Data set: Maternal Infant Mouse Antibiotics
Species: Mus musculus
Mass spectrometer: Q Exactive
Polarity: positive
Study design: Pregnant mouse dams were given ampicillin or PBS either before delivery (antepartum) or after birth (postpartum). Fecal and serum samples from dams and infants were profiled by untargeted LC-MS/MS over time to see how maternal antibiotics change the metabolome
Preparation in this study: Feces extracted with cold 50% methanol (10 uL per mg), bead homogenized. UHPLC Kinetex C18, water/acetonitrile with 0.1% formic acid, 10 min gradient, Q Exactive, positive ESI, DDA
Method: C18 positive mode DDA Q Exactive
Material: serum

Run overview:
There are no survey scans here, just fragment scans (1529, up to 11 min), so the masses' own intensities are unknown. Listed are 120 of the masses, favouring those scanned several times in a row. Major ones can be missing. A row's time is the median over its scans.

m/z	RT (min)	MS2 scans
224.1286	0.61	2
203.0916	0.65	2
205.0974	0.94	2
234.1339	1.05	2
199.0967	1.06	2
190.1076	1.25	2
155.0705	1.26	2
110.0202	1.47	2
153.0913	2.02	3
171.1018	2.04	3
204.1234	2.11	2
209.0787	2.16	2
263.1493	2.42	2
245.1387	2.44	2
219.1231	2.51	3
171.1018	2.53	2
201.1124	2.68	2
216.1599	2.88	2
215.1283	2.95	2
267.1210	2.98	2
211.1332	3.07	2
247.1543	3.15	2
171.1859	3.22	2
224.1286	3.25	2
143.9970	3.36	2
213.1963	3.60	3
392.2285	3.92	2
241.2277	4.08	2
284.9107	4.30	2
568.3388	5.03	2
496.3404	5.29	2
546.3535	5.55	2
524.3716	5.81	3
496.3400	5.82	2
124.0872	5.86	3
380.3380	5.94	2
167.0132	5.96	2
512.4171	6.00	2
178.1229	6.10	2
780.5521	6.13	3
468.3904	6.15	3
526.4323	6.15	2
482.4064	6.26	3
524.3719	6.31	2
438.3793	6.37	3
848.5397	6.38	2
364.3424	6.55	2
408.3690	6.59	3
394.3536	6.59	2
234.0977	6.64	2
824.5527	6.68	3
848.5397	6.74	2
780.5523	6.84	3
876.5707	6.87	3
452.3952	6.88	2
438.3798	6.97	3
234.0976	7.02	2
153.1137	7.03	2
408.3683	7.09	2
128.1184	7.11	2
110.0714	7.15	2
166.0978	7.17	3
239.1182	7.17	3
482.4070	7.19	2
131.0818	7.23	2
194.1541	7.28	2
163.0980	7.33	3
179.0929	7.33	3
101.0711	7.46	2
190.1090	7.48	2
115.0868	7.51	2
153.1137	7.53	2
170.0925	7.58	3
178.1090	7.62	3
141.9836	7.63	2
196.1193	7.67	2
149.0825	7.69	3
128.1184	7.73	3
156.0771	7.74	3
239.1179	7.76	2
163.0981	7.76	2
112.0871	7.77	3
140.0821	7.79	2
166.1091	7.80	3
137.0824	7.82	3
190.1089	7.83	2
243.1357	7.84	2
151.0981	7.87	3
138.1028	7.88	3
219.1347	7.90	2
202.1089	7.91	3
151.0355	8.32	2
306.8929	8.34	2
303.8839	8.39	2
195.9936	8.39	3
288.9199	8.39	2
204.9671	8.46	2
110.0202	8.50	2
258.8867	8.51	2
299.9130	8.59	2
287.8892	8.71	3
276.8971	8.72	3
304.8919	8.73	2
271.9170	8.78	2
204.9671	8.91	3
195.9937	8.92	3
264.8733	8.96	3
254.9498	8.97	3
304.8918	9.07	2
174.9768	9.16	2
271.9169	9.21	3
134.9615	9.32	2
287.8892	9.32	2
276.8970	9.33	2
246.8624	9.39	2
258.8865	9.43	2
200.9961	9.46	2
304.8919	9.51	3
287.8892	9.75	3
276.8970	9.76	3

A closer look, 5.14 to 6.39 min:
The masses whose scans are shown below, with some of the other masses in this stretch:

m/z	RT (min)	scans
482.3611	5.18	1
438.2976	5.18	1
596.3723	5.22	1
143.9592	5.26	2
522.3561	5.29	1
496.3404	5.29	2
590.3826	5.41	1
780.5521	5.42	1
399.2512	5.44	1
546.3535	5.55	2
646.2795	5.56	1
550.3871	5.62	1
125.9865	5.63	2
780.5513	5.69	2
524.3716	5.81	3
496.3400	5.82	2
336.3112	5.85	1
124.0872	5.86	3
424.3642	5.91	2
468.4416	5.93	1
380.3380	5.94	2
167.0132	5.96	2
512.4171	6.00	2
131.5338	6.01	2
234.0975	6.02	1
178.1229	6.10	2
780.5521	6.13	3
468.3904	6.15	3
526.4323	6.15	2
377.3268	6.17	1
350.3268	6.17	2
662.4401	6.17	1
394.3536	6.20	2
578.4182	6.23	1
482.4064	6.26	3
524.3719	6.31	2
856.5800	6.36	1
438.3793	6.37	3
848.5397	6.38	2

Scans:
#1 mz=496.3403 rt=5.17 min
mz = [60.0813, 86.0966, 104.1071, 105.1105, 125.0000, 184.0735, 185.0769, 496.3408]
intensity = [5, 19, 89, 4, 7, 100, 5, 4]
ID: Level 3: LPC 16:0 | C24H50NO7P | [M+H]+.
Peaks:
60.0813 = C3H10N+
86.0966 = C5H12N+
104.1071 = C5H14NO+
125.0000 = C2H6O4P+
184.0735 = C5H15NO4P+
496.3408 = C24H51NO7P+ (precursor)

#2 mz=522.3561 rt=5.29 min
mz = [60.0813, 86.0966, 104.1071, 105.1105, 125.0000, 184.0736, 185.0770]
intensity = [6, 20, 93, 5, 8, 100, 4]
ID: Fragments are those of a lysophosphatidylcholine. Mass fits LPC 18:1, C26H52NO7P, as [M+H]+.
Peaks:
60.0813 = C3H10N+
86.0966 = C5H12N+
104.1071 = C5H14NO+
125.0000 = C2H6O4P+
184.0736 = C5H15NO4P+

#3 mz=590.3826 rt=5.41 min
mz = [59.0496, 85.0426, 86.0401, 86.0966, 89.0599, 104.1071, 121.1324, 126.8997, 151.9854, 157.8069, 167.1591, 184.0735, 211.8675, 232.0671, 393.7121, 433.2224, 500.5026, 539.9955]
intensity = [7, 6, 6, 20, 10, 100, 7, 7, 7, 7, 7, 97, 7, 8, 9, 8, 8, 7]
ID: Likely formula C30H56NO8P ([M+H]+, ion C30H57NO8P+). Likely class: Glycerophospholipids.
Peaks:
59.0496 = C3H7O+
86.0966 = C5H12N+
104.1071 = C5H14NO+
184.0735 = C5H15NO4P+

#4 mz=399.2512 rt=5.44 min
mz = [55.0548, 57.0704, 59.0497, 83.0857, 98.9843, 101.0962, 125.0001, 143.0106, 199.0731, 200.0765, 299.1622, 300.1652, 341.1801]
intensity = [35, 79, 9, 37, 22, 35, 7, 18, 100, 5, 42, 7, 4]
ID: Best structure, with high confidence: Tri(butoxyethyl)phosphate, CCCCOCCOP(=O)(OCCOCCCC)OCCOCCCC (C18H39O7P, [M+H]+). Likely class: Organic phosphoric acids and derivatives.
Peaks:
55.0548 = C4H7+
57.0704 = C4H9+
59.0497 = C3H7O+
83.0857 = C6H11+
98.9843 = H4O4P+
101.0962 = C6H13O+
125.0001 = C2H6O4P+
143.0106 = C2H8O5P+
199.0731 = C6H16O5P+
299.1622 = C12H28O6P+ (loss of C6H12O)
Possible structures for C18H39O7P [M+H]+ (probability):
0.97 Tri(butoxyethyl)phosphate, CCCCOCCOP(=O)(OCCOCCCC)OCCOCCCC
0.03 something else

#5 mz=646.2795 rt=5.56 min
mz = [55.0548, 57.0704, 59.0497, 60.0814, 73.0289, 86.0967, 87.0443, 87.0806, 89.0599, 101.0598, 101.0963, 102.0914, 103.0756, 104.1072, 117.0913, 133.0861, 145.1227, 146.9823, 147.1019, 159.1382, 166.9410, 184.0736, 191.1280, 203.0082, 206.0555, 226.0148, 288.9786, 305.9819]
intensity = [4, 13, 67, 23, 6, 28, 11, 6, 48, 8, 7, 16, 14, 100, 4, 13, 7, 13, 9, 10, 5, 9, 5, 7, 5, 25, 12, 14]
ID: Small ions: 159.1382 C9H19O2+, 147.1019 C7H15O3+, 145.1227 C8H17O2+, 133.0861 C6H13O3+, 104.1072 C5H14NO+, 103.0756 C5H11O2+, 102.0914 C5H12NO+, 101.0963 C6H13O+, 101.0598 C5H9O2+, 89.0599 C4H9O2+, 87.0806 C5H11O+, 87.0443 C4H7O2+, 86.0967 C5H12N+, 73.0289 C3H5O2+, 57.0704 C4H9+. No formula scored well. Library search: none.

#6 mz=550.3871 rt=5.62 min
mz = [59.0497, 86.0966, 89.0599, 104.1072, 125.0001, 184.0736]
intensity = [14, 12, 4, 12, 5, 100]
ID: Fragments are those of a lysophosphatidylcholine. Mass fits LPC 20:1, C28H56NO7P, as [M+H]+.
Peaks:
59.0497 = C3H7O+
86.0966 = C5H12N+
104.1072 = C5H14NO+
125.0001 = C2H6O4P+
184.0736 = C5H15NO4P+

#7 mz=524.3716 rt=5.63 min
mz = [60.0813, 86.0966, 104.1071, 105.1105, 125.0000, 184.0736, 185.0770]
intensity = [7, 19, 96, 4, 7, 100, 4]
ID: Fragments are those of a lysophosphatidylcholine. Mass fits LPC 18:0, C26H54NO7P, as [M+H]+.
Peaks:
60.0813 = C3H10N+
86.0966 = C5H12N+
104.1071 = C5H14NO+
125.0000 = C2H6O4P+
184.0736 = C5H15NO4P+

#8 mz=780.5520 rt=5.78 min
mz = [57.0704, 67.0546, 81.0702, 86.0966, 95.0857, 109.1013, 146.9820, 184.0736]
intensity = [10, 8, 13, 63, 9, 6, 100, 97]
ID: Best ion formula, uncertain: C44H79NO8P+. Likely class: Glycerophospholipids.
Peaks:
57.0704 = C4H9+
67.0546 = C5H7+
81.0702 = C6H9+
86.0966 = C5H12N+
95.0857 = C7H11+
109.1013 = C8H13+
184.0736 = C5H15NO4P+

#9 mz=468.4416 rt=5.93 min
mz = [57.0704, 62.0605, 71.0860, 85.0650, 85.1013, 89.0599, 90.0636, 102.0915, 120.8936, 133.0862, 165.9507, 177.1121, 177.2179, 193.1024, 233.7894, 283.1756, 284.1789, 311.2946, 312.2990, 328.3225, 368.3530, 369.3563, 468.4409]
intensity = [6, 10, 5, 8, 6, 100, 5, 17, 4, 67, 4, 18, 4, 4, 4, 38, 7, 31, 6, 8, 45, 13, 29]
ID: [M+H]+ of C29H57NO3; a weak lead is CCCCCCCCCCCCCCCCCC(=O)OCCN1C(C)(C)CC(O)CC1(C)C or something close to it. Likely class: Fatty Acyls.
Peaks:
57.0704 = C4H9+
62.0605 = C2H8NO+
71.0860 = C5H11+
85.0650 = C5H9O+
85.1013 = C6H13+
102.0915 = C5H12NO+
311.2946 = C20H39O2+ (loss of C9H19NO)
328.3225 = C20H42NO2+ (loss of C9H16O)
368.3530 = C23H46NO2+ (loss of C6H12O)
468.4409 = C29H58NO3+ (precursor)
Possible structures for C29H57NO3 [M+H]+ (probability):
0.39 CCCCCCCCCCCCCCCCCC(=O)OCCN1C(C)(C)CC(O)CC1(C)C
0.61 something else

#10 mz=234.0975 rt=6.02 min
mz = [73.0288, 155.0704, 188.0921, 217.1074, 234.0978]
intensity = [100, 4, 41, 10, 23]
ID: Composition C9H16NO6+; not identified further. Likely class: Carboxylic acids and derivatives.
Peaks:
73.0288 = C3H5O2+ (loss of C6H11NO4)
155.0704 = C8H11O3+ (loss of CH5NO3)
188.0921 = C8H14NO4+ (loss of CH2O2)
234.0978 = C9H16NO6+ (precursor)
Possible structures for C9H15NO6 [M+H]+ (probability):
0.42 2-[bis(2-formyloxyethyl)amino]ethyl formate, O=COCCN(CCOC=O)CCOC=O
0.05 3-[bis(2-formyloxyethyl)amino]propanoic acid, O=COCCN(CCOC=O)CCC(=O)O
0.04 3-[bis(2-carboxyethyl)amino]propanoic acid, O=C(O)CCN(CCC(=O)O)CCC(=O)O
0.49 something else

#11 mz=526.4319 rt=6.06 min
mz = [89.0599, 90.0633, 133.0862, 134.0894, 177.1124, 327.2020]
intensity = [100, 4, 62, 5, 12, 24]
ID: Likely formula C27H56O8 ([M+NH4]+, ion C27H60NO8+). Likely class: Organooxygen compounds.
Peaks:
327.2020 = C14H31O8+ (loss of C13H29N)
Possible structures for C27H56O8 [M+NH4]+ (probability):
0.19 CCCCCCCCCCCCCOCCOCCOCCOCCOCCOCCOCCO
0.10 CCCCCCCCCCCC(C)OCCOCCOCCOCCOCCOCCOCCO (in silico)
0.71 something else

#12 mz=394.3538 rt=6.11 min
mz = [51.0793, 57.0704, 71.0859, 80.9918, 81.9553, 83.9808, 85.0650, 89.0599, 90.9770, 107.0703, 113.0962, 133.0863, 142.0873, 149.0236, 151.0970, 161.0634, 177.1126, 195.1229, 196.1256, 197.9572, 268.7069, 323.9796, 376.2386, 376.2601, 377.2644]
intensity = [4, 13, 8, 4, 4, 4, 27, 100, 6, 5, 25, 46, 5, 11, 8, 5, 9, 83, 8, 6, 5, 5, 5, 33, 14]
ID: Likely formula C21H44O5 ([M+NH4]+, ion C21H48NO5+). Likely class: Organooxygen compounds.
Peaks:
57.0704 = C4H9+
71.0859 = C5H11+
85.0650 = C5H9O+
107.0703 = C4H11O3+
113.0962 = C7H13O+
151.0970 = C6H15O4+
195.1229 = C8H19O5+ (loss of C13H29N)
Possible structures for C21H44O5 [M+NH4]+ (probability):
0.08 2-[2-[2-(2-tridecoxyethoxy)ethoxy]ethoxy]ethanol, CCCCCCCCCCCCCOCCOCCOCCOCCO
0.03 2-[2-[2-(2-tridecan-7-yloxyethoxy)ethoxy]ethoxy]ethanol, CCCCCCC(CCCCCC)OCCOCCOCCOCCO
0.03 CCCCCCCCCCCC(C)OCCOCCOCCOCCO (in silico)
0.86 something else

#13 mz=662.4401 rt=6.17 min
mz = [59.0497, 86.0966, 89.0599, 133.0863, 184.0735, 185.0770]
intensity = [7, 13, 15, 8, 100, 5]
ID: A weak lead: PS O-28:2, C34H64NO9P, [M+H]+. This scan alone may not settle the call.
Peaks:
59.0497 = C3H7O+
86.0966 = C5H12N+
184.0735 = C5H15NO4P+

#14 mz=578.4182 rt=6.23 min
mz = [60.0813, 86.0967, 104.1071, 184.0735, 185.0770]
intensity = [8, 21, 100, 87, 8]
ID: lysophosphatidylcholine; LPC 22:1; C30H60NO7P; [M+H]+.
Peaks:
60.0813 = C3H10N+
86.0967 = C5H12N+
104.1071 = C5H14NO+
184.0735 = C5H15NO4P+

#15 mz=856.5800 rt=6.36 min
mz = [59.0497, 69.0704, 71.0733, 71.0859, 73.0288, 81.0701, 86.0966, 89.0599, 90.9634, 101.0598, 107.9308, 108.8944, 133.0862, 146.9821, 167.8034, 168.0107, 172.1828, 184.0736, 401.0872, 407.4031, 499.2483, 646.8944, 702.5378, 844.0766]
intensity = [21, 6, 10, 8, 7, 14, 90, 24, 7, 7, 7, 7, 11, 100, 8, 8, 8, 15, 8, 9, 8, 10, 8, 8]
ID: Best ion formula, uncertain: C50H81NO8P+. The selected precursor is its M+2 isotope peak.

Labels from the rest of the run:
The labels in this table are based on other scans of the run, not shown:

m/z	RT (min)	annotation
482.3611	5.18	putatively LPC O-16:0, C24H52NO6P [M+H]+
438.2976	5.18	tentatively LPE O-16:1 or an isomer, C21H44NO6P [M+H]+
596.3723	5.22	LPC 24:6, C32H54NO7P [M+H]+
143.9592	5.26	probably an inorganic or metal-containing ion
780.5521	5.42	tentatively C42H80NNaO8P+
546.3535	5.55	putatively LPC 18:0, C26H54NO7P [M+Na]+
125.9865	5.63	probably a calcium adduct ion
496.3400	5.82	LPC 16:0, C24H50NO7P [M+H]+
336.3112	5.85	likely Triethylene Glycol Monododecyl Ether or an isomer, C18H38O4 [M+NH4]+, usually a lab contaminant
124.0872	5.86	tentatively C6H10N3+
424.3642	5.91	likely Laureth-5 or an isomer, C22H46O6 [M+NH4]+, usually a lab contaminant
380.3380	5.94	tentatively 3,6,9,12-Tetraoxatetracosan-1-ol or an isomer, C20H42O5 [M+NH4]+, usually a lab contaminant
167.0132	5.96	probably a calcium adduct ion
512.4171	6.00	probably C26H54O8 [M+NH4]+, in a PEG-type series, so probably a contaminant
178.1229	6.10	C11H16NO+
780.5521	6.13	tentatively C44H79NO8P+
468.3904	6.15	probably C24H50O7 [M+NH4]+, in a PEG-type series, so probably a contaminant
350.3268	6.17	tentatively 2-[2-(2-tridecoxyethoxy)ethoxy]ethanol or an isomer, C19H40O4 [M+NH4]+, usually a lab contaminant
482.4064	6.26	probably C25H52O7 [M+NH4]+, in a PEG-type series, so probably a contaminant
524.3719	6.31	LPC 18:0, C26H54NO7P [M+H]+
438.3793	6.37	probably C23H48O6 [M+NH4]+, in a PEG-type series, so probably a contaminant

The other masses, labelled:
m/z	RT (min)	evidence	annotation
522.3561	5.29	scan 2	LPC 18:1, C26H52NO7P [M+H]+
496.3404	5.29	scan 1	LPC 16:0, C24H50NO7P [M+H]+
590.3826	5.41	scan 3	probably C30H56NO8P [M+H]+
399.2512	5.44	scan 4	Tri(butoxyethyl)phosphate, C18H39O7P [M+H]+, usually a lab contaminant
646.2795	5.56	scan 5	unknown
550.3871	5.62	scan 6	LPC 20:1, C28H56NO7P [M+H]+
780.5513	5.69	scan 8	tentatively C44H79NO8P+
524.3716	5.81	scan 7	LPC 18:0, C26H54NO7P [M+H]+
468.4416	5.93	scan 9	tentatively CCCCCCCCCCCCCCCCCC(=O)OCCN1C(C)(C)CC(O)CC1(C)C or an isomer, C29H57NO3 [M+H]+, usually a lab contaminant
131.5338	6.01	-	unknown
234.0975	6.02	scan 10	C9H16NO6+
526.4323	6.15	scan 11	probably C27H56O8 [M+NH4]+, in a PEG-type series, so probably a contaminant
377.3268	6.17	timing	probably [M+H]+ of the molecule that gives 394.3536 (C21H44O5), in a PEG-type series, so probably a contaminant
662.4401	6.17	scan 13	tentatively PS O-28:2, C34H64NO9P [M+H]+
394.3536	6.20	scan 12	probably C21H44O5 [M+NH4]+, in a PEG-type series, so probably a contaminant
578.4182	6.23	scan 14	LPC 22:1, C30H60NO7P [M+H]+
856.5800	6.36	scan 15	perhaps an isotope peak of C50H81NO8P+
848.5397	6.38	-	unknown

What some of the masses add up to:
- At 6.20 min, 2 masses probably come from one molecule, C21H44O5, in a PEG-type series, so probably a contaminant: 394.3536 [M+NH4]+ and 377.3268 [M+H]+.